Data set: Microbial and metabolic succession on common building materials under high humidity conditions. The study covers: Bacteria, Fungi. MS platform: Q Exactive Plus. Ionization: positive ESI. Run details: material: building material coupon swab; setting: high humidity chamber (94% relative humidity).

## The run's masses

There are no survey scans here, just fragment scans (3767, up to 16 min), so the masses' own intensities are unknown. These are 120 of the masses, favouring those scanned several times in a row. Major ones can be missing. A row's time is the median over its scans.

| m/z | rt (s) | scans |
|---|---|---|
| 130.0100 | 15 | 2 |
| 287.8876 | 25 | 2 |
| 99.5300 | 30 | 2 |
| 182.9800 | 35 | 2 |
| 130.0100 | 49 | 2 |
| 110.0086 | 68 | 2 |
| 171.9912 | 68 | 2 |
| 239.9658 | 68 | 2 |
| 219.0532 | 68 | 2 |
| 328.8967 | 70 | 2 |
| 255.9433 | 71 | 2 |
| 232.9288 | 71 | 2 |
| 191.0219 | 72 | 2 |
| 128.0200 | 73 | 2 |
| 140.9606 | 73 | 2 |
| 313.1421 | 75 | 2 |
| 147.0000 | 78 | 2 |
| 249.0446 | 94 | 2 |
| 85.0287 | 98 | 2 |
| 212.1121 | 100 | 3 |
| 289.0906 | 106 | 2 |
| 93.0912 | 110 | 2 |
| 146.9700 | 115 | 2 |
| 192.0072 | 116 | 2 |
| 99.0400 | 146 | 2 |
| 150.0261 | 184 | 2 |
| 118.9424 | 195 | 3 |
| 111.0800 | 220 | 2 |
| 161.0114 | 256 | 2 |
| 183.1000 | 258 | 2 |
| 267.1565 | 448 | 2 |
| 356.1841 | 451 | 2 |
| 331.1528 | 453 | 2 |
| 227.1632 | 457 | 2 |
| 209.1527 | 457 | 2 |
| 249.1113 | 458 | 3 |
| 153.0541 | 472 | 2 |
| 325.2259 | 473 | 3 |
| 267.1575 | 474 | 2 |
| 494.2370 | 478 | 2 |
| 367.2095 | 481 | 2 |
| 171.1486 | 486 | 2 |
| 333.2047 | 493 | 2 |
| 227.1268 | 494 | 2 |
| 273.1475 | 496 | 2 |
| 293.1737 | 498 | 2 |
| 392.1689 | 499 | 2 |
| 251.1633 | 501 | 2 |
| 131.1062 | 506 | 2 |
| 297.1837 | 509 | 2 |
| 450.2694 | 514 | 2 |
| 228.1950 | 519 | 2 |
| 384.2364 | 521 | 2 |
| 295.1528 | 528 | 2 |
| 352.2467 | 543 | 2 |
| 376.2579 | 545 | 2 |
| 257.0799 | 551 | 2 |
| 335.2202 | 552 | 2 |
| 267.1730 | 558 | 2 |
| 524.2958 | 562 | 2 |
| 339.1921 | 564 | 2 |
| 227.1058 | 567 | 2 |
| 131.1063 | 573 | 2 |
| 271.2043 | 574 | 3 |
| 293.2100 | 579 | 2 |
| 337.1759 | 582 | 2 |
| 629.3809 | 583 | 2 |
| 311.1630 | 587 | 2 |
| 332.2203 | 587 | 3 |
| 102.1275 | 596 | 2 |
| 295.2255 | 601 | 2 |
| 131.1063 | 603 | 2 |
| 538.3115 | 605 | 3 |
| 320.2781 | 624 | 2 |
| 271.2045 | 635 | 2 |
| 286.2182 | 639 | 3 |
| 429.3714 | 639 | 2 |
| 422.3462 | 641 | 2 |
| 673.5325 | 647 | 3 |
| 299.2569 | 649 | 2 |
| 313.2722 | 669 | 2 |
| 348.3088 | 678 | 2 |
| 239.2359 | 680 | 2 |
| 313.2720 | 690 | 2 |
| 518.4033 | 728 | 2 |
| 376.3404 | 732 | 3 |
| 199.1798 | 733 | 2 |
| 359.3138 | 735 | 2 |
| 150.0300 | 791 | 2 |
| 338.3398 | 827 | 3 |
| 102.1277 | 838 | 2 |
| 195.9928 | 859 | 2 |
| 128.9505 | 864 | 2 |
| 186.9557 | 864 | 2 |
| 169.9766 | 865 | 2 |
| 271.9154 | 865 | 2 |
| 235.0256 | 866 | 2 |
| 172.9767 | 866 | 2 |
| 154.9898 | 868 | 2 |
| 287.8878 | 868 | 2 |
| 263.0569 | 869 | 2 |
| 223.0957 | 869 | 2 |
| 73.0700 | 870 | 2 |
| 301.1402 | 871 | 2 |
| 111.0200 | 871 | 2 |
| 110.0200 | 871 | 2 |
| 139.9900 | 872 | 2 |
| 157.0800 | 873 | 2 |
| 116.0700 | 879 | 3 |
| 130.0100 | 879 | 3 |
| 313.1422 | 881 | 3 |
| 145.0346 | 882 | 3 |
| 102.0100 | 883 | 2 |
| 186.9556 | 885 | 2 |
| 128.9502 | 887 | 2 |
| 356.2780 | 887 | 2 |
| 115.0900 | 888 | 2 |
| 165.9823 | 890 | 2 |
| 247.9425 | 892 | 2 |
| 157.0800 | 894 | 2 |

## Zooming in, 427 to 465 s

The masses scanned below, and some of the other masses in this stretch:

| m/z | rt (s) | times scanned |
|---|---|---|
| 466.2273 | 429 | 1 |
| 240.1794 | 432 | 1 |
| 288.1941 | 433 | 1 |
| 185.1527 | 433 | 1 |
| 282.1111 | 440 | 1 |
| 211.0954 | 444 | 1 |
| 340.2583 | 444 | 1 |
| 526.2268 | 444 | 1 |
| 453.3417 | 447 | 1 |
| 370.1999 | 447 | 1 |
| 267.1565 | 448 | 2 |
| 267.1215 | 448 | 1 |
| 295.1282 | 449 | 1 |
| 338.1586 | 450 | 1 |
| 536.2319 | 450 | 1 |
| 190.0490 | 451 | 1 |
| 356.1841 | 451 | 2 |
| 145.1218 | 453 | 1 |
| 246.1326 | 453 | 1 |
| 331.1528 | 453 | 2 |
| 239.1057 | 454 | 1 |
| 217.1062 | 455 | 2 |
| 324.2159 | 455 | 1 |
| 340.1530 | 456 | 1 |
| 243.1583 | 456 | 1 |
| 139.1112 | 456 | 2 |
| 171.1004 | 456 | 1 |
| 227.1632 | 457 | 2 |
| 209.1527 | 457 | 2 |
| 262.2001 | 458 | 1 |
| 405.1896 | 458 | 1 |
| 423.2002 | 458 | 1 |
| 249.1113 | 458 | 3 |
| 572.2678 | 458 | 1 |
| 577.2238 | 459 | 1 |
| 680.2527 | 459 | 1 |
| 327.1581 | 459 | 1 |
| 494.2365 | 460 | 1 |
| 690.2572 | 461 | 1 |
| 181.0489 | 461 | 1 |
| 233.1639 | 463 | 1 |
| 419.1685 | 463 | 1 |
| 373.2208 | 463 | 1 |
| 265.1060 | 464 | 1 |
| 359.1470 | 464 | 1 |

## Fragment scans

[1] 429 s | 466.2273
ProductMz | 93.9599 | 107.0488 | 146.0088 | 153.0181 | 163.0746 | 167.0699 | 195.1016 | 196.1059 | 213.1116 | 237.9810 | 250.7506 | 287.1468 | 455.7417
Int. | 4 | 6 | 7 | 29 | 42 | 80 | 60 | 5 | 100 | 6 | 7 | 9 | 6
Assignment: Likely formula C20H32O11 ([M+NH4]+, ion C20H36NO11+).
Peak formulas, by exact mass:
  107.0488 C7H7O+
  153.0181 C7H5O4+
  163.0746 C10H11O2+
  167.0699 C9H11O3+
  195.1016 C11H15O3+
  213.1116 C11H17O4+
  287.1468 C14H23O6+
Possible structures for C20H32O11 [M+NH4]+ (probability):
  COc1cc(CCCO)cc(OC)c1OC(CO)COC1OC(CO)C(O)C(O)C1O (in silico): 0.14
  COc1cc(OC(CO)COC2OC(CO)C(O)C(O)C2O)c(OC)cc1CCCO: 0.06
  not listed: 0.80

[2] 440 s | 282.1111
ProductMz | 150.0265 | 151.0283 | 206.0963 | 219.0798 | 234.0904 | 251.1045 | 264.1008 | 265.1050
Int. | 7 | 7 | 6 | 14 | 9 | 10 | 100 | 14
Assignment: Likely formula C17H15NO3 ([M+H]+, ion C17H16NO3+).
Peak formulas, by exact mass:
  206.0963 C15H12N+
  219.0798 C16H11O+
  234.0904 C16H12NO+
  264.1008 C17H14NO2+
Possible structures for C17H15NO3 [M+H]+ (probability):
  Noroliveroline, OC1c2ccccc2-c2c3c(cc4c2C1NCC4)OCO3: 0.22
  ON1CCc2cc3c(c4c2C1Cc1ccccc1-4)OCO3 (in silico): 0.07
  CC1(O)c2ccccc2C2NC(=O)OC2c2ccccc21: 0.06
  OC(c1ccccc1)C1NC=Cc2cc3c(cc21)OCO3 (in silico): 0.03
  not listed: 0.62

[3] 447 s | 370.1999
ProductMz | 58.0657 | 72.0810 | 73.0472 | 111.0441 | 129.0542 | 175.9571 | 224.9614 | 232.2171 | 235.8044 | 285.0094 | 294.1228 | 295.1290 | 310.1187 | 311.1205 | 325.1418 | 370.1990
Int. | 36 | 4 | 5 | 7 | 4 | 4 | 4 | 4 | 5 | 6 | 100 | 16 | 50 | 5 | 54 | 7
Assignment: Ion formula C22H28NO4+; adduct and structure open.
Peak formulas, by exact mass:
  58.0657 C3H8N+
  72.0810 C4H10N+
  111.0441 C6H7O2+
  129.0542 C6H9O3+
  294.1228 C19H18O3+•
  310.1187 C19H18O4+•
  325.1418 C20H21O4+
  370.1990 precursor

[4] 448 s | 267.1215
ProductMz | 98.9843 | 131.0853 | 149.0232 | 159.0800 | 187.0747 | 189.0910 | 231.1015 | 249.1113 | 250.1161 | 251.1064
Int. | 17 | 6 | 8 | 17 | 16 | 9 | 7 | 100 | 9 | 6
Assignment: Likely formula C14H18O5 ([M+H]+, ion C14H19O5+).
Peak formulas, by exact mass:
  131.0853 C10H11+
  149.0232 C8H5O3+
  159.0800 C11H11O+
  187.0747 C12H11O2+
  189.0910 C12H13O2+
  231.1015 C14H15O3+
  249.1113 C14H17O4+

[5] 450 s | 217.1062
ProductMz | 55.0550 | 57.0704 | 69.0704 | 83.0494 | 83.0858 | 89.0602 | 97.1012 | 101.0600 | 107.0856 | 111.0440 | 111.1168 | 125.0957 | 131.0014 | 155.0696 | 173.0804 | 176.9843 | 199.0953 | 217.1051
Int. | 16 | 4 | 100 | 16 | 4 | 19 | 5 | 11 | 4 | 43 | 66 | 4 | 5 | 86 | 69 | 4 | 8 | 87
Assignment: Best formula C9H14N4O as [M+Na]+; not identified further.
Peak formulas, by exact mass:
  55.0550 C4H7+
  57.0704 C4H9+
  69.0704 C5H9+
  83.0494 C5H7O+
  83.0858 C6H11+
  97.1012 C7H13+
  173.0804 C7H10N4Na+
  199.0953 C9H12N4Na+
  217.1051 precursor

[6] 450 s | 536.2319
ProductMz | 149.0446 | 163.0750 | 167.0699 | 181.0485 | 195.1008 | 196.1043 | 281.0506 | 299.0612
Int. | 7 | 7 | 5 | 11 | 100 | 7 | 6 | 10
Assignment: Likely formula C23H34O13 ([M+NH4]+, ion C23H38NO13+).
Peak formulas, by exact mass:
  149.0446 C5H9O5+
  163.0750 C10H11O2+
  167.0699 C9H11O3+
  181.0485 C9H9O4+
  195.1008 C11H15O3+
  281.0506 C9H13O10+
  299.0612 C9H15O11+

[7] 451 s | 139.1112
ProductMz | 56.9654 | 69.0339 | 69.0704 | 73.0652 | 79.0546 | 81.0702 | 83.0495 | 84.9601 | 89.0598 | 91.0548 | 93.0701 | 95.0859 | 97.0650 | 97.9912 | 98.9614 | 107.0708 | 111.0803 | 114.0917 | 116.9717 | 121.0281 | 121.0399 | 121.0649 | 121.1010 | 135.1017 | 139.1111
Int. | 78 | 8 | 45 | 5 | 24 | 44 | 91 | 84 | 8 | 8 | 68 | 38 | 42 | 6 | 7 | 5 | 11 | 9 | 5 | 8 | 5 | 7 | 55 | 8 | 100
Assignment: Ion formula C9H15O+; adduct and structure open.
Peak formulas, by exact mass:
  69.0339 C4H5O+
  69.0704 C5H9+
  73.0652 C4H9O+
  79.0546 C6H7+
  81.0702 C6H9+
  83.0495 C5H7O+
  91.0548 C7H7+
  93.0701 C7H9+
  95.0859 C7H11+
  97.0650 C6H9O+
  111.0803 C7H11O+
  121.1010 C9H13+
  139.1111 precursor
Possible structures for C9H14O [M+H]+ (probability):
  Trans,cis-2,6-Nonadienal, CCC=CCCC=CC=O: 0.14
  7-methyloct-6-en-1-yn-3-ol, C#CC(O)CCC=C(C)C: 0.05
  CC(C)C1C=CC(=O)CC1: 0.05
  not listed: 0.76

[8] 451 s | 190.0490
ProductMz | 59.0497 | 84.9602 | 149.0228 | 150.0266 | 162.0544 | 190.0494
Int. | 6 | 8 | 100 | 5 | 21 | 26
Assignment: Ion formula C10H8NO3+; adduct and structure open.
Peak formulas, by exact mass:
  149.0228 C8H5O3+
  162.0544 C9H8NO2+
  190.0494 precursor

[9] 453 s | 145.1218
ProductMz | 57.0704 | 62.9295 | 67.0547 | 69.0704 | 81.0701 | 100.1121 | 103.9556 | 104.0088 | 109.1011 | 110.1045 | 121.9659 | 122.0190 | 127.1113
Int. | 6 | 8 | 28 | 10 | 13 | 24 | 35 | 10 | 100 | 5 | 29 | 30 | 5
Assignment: Likely formula C8H16O2 ([M+H]+, ion C8H17O2+).
Peak formulas, by exact mass:
  57.0704 C4H9+
  67.0547 C5H7+
  69.0704 C5H9+
  81.0701 C6H9+
  109.1011 C8H13+
  127.1113 C8H15O+

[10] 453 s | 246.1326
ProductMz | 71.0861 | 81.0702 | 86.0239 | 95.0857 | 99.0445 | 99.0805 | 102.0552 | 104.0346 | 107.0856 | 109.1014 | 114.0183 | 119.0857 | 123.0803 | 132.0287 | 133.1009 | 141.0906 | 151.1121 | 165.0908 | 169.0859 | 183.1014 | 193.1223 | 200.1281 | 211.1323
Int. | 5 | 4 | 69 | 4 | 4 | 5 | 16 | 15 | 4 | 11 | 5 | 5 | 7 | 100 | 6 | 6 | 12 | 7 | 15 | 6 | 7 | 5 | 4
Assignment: Likely formula C11H19NO5 ([M+H]+, ion C11H20NO5+).
Peak formulas, by exact mass:
  71.0861 C5H11+
  81.0702 C6H9+
  86.0239 C3H4NO2+
  95.0857 C7H11+
  99.0445 C5H7O2+
  99.0805 C6H11O+
  102.0552 C4H8NO2+
  104.0346 C3H6NO3+
  107.0856 C8H11+
  109.1014 C8H13+
  114.0183 C4H4NO3+
  119.0857 C9H11+
  123.0803 C8H11O+
  132.0287 C4H6NO4+
  133.1009 C10H13+
  141.0906 C8H13O2+
  151.1121 C10H15O+
  165.0908 C10H13O2+
  169.0859 C9H13O3+
  183.1014 C10H15O3+
  200.1281 C10H18NO3+
Possible structures for C11H19NO5 [M+H]+ (probability):
  CCCCCC(=O)CC(NCC(=O)O)C(=O)O (in silico): 0.11
  not listed: 0.89

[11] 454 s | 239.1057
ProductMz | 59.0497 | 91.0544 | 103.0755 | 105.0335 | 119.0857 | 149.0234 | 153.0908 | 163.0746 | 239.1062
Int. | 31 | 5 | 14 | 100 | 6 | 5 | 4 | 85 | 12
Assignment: Best ion formula, uncertain: C16H15O2+.
Peak formulas, by exact mass:
  59.0497 C3H7O+
  91.0544 C7H7+
  105.0335 C7H5O+
  119.0857 C9H11+
  163.0746 C10H11O2+
  239.1062 precursor

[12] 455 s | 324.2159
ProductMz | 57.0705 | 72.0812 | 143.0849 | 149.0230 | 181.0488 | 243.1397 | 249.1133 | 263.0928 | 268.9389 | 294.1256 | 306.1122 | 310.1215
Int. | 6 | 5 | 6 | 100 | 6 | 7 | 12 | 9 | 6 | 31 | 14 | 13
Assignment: Likely formula C18H26O4 ([M+NH4]+, ion C18H30NO4+).
Peak formulas, by exact mass:
  57.0705 C4H9+
  143.0849 C11H11+
  149.0230 C8H5O3+
  181.0488 C9H9O4+

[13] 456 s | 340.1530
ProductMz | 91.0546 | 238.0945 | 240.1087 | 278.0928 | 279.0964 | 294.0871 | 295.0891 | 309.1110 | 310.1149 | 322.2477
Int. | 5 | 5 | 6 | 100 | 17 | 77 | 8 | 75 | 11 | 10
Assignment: Ion formula C20H22NO4+; adduct and structure open. Likely class: Aporphines.
Peak formulas, by exact mass:
  91.0546 C7H7+
  278.0928 C18H14O3+•
  294.0871 C18H14O4+•
  309.1110 C19H17O4+

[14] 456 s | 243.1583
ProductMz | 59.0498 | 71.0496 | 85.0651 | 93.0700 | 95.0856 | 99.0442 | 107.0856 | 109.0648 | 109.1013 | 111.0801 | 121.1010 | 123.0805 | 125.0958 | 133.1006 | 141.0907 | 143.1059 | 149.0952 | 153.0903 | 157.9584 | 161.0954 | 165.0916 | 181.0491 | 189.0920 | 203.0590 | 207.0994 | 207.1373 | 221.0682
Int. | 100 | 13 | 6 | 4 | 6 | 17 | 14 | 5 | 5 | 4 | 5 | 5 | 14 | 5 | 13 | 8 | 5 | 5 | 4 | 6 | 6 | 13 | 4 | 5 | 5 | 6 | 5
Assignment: Ion formula C13H23O4+; adduct and structure open.
Peak formulas, by exact mass:
  59.0498 C3H7O+
  71.0496 C4H7O+
  85.0651 C5H9O+
  93.0700 C7H9+
  95.0856 C7H11+
  99.0442 C5H7O2+
  107.0856 C8H11+
  109.0648 C7H9O+
  109.1013 C8H13+
  111.0801 C7H11O+
  121.1010 C9H13+
  123.0805 C8H11O+
  125.0958 C8H13O+
  133.1006 C10H13+
  141.0907 C8H13O2+
  143.1059 C8H15O2+
  149.0952 C10H13O+
  153.0903 C9H13O2+
  161.0954 C11H13O+
  165.0916 C10H13O2+
  207.1373 C13H19O2+

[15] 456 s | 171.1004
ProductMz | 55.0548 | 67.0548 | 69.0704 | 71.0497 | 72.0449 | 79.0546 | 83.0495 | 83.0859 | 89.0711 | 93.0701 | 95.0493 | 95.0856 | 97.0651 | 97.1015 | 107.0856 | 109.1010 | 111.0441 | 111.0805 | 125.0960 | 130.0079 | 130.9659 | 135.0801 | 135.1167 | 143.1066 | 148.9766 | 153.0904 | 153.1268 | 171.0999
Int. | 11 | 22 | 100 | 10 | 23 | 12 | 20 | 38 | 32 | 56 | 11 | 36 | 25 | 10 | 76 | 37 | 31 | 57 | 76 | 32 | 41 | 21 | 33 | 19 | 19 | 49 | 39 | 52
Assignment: Likely formula C9H14O3 ([M+H]+, ion C9H15O3+).
Peak formulas, by exact mass:
  55.0548 C4H7+
  67.0548 C5H7+
  69.0704 C5H9+
  71.0497 C4H7O+
  79.0546 C6H7+
  83.0495 C5H7O+
  83.0859 C6H11+
  93.0701 C7H9+
  95.0493 C6H7O+
  95.0856 C7H11+
  97.0651 C6H9O+
  97.1015 C7H13+
  107.0856 C8H11+
  109.1010 C8H13+
  111.0441 C6H7O2+
  111.0805 C7H11O+
  125.0960 C8H13O+
  135.0801 C9H11O+
  143.1066 C8H15O2+
  153.0904 C9H13O2+
  171.0999 precursor
Possible structures for C9H14O3 [M+H]+ (probability):
  4-hydroxybut-2-enyl 2-methylbut-2-enoate, CC=C(C)C(=O)OCC=CCO: 0.18
  [(Z)-hex-2-enyl] 2-oxopropanoate, CCCC=CCOC(=O)C(C)=O: 0.04
  not listed: 0.78

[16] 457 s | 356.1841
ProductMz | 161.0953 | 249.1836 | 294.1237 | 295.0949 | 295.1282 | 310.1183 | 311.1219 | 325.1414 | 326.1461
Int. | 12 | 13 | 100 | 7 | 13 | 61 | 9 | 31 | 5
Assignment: [M+H]+ of Glaucine (C21H25NO4); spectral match. COc1cc2c(cc1OC)-c1c(OC)c(OC)cc3c1C(C2)N(C)CC3 Stereochemistry is not determined.
Peak formulas, by exact mass:
  294.1237 C19H18O3+•
  310.1183 C19H18O4+•
  325.1414 C20H21O4+

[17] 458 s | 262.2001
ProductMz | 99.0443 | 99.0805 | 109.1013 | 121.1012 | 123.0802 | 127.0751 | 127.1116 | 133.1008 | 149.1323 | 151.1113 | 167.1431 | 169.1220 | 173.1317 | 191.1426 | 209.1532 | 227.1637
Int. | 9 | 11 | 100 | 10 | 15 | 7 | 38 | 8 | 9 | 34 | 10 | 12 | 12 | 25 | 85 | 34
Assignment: Likely formula C13H24O4 ([M+NH4]+, ion C13H28NO4+).
Peak formulas, by exact mass:
  99.0443 C5H7O2+
  99.0805 C6H11O+
  109.1013 C8H13+
  121.1012 C9H13+
  123.0802 C8H11O+
  127.0751 C7H11O2+
  127.1116 C8H15O+
  133.1008 C10H13+
  149.1323 C11H17+
  151.1113 C10H15O+
  167.1431 C11H19O+
  169.1220 C10H17O2+
  173.1317 C13H17+
  191.1426 C13H19O+
  209.1532 C13H21O2+
  227.1637 C13H23O3+
Possible structures for C13H24O4 [M+NH4]+ (probability):
  CC(=O)CCC(O)C1(C)CCC(C(C)(C)O)O1: 0.11
  not listed: 0.89

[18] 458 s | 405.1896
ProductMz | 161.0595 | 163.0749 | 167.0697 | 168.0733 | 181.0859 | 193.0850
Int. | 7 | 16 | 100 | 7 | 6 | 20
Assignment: Ion formula C22H29O7+; adduct and structure open.
Peak formulas, by exact mass:
  161.0595 C10H9O2+
  163.0749 C10H11O2+
  167.0697 C9H11O3+
  181.0859 C10H13O3+
  193.0850 C11H13O3+

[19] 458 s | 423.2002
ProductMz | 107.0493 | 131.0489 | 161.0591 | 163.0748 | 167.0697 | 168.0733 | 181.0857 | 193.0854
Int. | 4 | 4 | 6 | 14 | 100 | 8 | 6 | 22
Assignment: [M+H]+ of C22H30O8; best candidate, uncertain: 5,5'-Dimethoxysecoisolariciresinol, COc1cc(CC(CO)C(CO)Cc2cc(OC)c(O)c(OC)c2)cc(OC)c1O.
Peak formulas, by exact mass:
  107.0493 C7H7O+
  131.0489 C9H7O+
  161.0591 C10H9O2+
  163.0748 C10H11O2+
  167.0697 C9H11O3+
  181.0857 C10H13O3+
  193.0854 C11H13O3+
Possible structures for C22H30O8 [M+H]+ (probability):
  5,5'-Dimethoxysecoisolariciresinol, COc1cc(CC(CO)C(CO)Cc2cc(OC)c(O)c(OC)c2)cc(OC)c1O: 0.55
  COc1cc(CC(O)C(O)CC(O)CCc2cc(OC)c(O)c(OC)c2)ccc1O: 0.04
  not listed: 0.41

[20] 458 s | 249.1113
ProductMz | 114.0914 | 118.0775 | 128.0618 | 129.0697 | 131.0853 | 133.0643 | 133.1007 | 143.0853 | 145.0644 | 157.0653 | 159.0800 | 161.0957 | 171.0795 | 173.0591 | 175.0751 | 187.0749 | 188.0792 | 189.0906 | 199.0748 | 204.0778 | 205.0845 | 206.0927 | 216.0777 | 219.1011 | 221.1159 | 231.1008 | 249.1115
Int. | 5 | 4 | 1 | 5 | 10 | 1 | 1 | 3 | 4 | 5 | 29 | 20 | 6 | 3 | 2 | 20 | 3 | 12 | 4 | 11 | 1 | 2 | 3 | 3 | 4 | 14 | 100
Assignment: Ion formula C14H17O4+; adduct and structure open.
Peak formulas, by exact mass:
  118.0775 C9H10+•
  129.0697 C10H9+
  131.0853 C10H11+
  133.0643 C9H9O+
  133.1007 C10H13+
  143.0853 C11H11+
  145.0644 C10H9O+
  157.0653 C11H9O+
  159.0800 C11H11O+
  161.0957 C11H13O+
  171.0795 C12H11O+
  173.0591 C11H9O2+
  175.0751 C11H11O2+
  187.0749 C12H11O2+
  189.0906 C12H13O2+
  199.0748 C13H11O2+
  204.0778 C12H12O3+•
  205.0845 C12H13O3+
  216.0777 C13H12O3+•
  219.1011 C13H15O3+
  221.1159 C13H17O3+
  231.1008 C14H15O3+
  249.1115 precursor

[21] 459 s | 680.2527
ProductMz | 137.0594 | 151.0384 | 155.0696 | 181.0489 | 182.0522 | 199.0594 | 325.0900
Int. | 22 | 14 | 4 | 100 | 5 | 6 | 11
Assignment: Likely formula C32H38O15 ([M+NH4]+, ion C32H42NO15+).
Peak formulas, by exact mass:
  137.0594 C8H9O2+
  151.0384 C8H7O3+
  155.0696 C8H11O3+
  181.0489 C9H9O4+
  199.0594 C9H11O5+
  325.0900 C15H17O8+

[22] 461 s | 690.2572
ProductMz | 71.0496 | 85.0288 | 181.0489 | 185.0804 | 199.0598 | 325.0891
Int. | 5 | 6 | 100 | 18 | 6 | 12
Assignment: Likely formula C30H40O17 ([M+NH4]+, ion C30H44NO17+). Likely class: Tannins.
Peak formulas, by exact mass:
  71.0496 C4H7O+
  85.0288 C4H5O2+
  181.0489 C9H9O4+
  185.0804 C9H13O4+
  199.0598 C9H11O5+
Possible structures for C30H40O17 [M+NH4]+ (probability):
  COc1cc(OC)c(OC2OC(COC(=O)c3cc(OC)c(OC4OC(C)C(O)C(O)C4O)c(OC)c3)C(O)C(O)C2O)c(OC)c1 (in silico): 0.07
  COc1cc(OC2OC(COC(=O)c3cc(OC)c(OC4OC(C)C(O)C(O)C4O)c(OC)c3)C(O)C(O)C2O)cc(OC)c1OC (in silico): 0.06
  not listed: 0.87

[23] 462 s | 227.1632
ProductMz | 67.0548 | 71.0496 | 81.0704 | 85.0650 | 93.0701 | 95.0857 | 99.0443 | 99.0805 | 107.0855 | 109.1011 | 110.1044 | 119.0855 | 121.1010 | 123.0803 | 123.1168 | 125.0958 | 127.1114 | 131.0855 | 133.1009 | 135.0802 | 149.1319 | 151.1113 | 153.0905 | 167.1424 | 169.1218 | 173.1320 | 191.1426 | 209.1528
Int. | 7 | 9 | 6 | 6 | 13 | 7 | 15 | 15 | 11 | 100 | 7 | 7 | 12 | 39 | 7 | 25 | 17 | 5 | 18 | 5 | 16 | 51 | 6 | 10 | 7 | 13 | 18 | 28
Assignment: Elutes with scan 17, and the two masses fit one molecule, C13H24O4, as [M+NH4]+ there and [M+H-H2O]+ here. The ion is then C13H23O3+.
Peak formulas, by exact mass:
  67.0548 C5H7+
  71.0496 C4H7O+
  81.0704 C6H9+
  85.0650 C5H9O+
  93.0701 C7H9+
  95.0857 C7H11+
  99.0443 C5H7O2+
  107.0855 C8H11+
  109.1011 C8H13+
  119.0855 C9H11+
  121.1010 C9H13+
  123.0803 C8H11O+
  123.1168 C9H15+
  127.1114 C8H15O+
  131.0855 C10H11+
  133.1009 C10H13+
  149.1319 C11H17+
  151.1113 C10H15O+
  153.0905 C9H13O2+
  167.1424 C11H19O+
  169.1218 C10H17O2+
  173.1320 C13H17+
  191.1426 C13H19O+
  209.1528 C13H21O2+

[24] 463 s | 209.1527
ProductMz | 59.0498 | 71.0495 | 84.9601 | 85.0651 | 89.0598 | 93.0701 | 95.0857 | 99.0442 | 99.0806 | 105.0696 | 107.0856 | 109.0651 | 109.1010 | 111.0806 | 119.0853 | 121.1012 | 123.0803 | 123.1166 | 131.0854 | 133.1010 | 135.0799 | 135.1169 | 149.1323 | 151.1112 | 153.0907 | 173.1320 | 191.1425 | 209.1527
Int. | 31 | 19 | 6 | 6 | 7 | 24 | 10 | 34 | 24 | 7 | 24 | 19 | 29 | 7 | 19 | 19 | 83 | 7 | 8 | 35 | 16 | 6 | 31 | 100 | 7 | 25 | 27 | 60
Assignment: Comes out with scan 17, and the two masses fit one molecule, C13H24O4, as [M+NH4]+ there and [M+H-2H2O]+ here. That would make the ion C13H21O2+.
Peak formulas, by exact mass:
  59.0498 C3H7O+
  71.0495 C4H7O+
  85.0651 C5H9O+
  93.0701 C7H9+
  95.0857 C7H11+
  99.0442 C5H7O2+
  99.0806 C6H11O+
  105.0696 C8H9+
  107.0856 C8H11+
  109.0651 C7H9O+
  109.1010 C8H13+
  111.0806 C7H11O+
  119.0853 C9H11+
  121.1012 C9H13+
  123.0803 C8H11O+
  123.1166 C9H15+
  131.0854 C10H11+
  133.1010 C10H13+
  135.0799 C9H11O+
  135.1169 C10H15+
  149.1323 C11H17+
  151.1112 C10H15O+
  153.0907 C9H13O2+
  173.1320 C13H17+
  191.1425 C13H19O+
  209.1527 precursor

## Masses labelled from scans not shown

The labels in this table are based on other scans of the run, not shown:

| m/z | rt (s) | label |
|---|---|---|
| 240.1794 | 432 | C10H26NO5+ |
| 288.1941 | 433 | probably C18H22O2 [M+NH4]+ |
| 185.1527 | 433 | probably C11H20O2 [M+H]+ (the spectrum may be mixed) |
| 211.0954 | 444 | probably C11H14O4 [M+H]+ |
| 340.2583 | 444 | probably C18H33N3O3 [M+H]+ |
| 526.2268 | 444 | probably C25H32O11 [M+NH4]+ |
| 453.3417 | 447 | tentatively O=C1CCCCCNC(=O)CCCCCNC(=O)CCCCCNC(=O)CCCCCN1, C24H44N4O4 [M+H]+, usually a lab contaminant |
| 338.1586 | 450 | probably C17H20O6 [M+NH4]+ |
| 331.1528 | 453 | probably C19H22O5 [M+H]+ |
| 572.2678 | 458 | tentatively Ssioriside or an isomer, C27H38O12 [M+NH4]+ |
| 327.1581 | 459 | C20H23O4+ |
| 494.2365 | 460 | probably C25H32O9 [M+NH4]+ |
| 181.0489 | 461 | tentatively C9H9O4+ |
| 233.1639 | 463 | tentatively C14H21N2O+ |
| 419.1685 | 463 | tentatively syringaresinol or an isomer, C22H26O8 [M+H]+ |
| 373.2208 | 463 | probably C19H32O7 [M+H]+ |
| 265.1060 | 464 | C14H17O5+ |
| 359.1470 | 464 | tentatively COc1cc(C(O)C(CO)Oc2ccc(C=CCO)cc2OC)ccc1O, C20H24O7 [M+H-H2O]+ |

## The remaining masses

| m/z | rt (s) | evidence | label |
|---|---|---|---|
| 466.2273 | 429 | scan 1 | probably C20H32O11 [M+NH4]+ |
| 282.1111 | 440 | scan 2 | probably C17H15NO3 [M+H]+ |
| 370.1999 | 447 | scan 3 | C22H28NO4+ |
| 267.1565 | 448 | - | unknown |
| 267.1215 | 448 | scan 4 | probably C14H18O5 [M+H]+ |
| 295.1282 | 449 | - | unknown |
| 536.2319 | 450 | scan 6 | probably C23H34O13 [M+NH4]+ |
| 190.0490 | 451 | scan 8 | C10H8NO3+ |
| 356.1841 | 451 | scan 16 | putatively Glaucine, C21H25NO4 [M+H]+ |
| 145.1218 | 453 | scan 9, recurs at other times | probably C8H16O2 [M+H]+ (perhaps background, or a peak's tail) |
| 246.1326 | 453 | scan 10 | probably C11H19NO5 [M+H]+ |
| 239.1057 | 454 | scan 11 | tentatively C16H15O2+ |
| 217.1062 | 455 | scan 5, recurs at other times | probably C9H14N4O [M+Na]+ (perhaps background, or a peak's tail) |
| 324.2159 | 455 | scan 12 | probably C18H26O4 [M+NH4]+ |
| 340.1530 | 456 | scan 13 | C20H22NO4+ |
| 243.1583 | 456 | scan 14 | C13H23O4+ |
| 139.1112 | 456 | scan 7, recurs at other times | C9H15O+ (perhaps background, or a peak's tail) |
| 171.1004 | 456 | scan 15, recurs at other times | probably C9H14O3 [M+H]+ (perhaps background, or a peak's tail) |
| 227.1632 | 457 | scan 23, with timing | probably [M+H-H2O]+ of the molecule that gives 262.2001 (C13H24O4) |
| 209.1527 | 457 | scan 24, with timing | probably [M+H-2H2O]+ of the molecule that gives 262.2001 (C13H24O4) |
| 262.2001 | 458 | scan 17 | probably C13H24O4 [M+NH4]+ |
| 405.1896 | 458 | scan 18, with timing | probably [M+H-H2O]+ of the molecule that gives 423.2002 (tentatively 5,5'-Dimethoxysecoisolariciresinol) |
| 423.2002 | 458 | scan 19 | tentatively 5,5'-Dimethoxysecoisolariciresinol, C22H30O8 [M+H]+ |
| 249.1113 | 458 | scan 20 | C14H17O4+ |
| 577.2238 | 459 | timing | probably [M+Na]+ of the molecule that gives 572.2678 (tentatively Ssioriside or an isomer) |
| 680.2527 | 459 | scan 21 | probably C32H38O15 [M+NH4]+ |
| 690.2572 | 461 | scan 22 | probably C30H40O17 [M+NH4]+ |

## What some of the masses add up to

- At 458 s, 3 masses probably come from one molecule, C13H24O4: 262.2001 [M+NH4]+, 227.1632 [M+H-H2O]+ and 209.1527 [M+H-2H2O]+.
- At 458 s, 2 masses probably come from one molecule, tentatively 5,5'-Dimethoxysecoisolariciresinol (C22H30O8): 423.2002 [M+H]+ and 405.1896 [M+H-H2O]+.
- At 458 s, 2 masses probably come from one molecule, tentatively Ssioriside or an isomer (C27H38O12): 572.2678 [M+NH4]+ and 577.2238 [M+Na]+.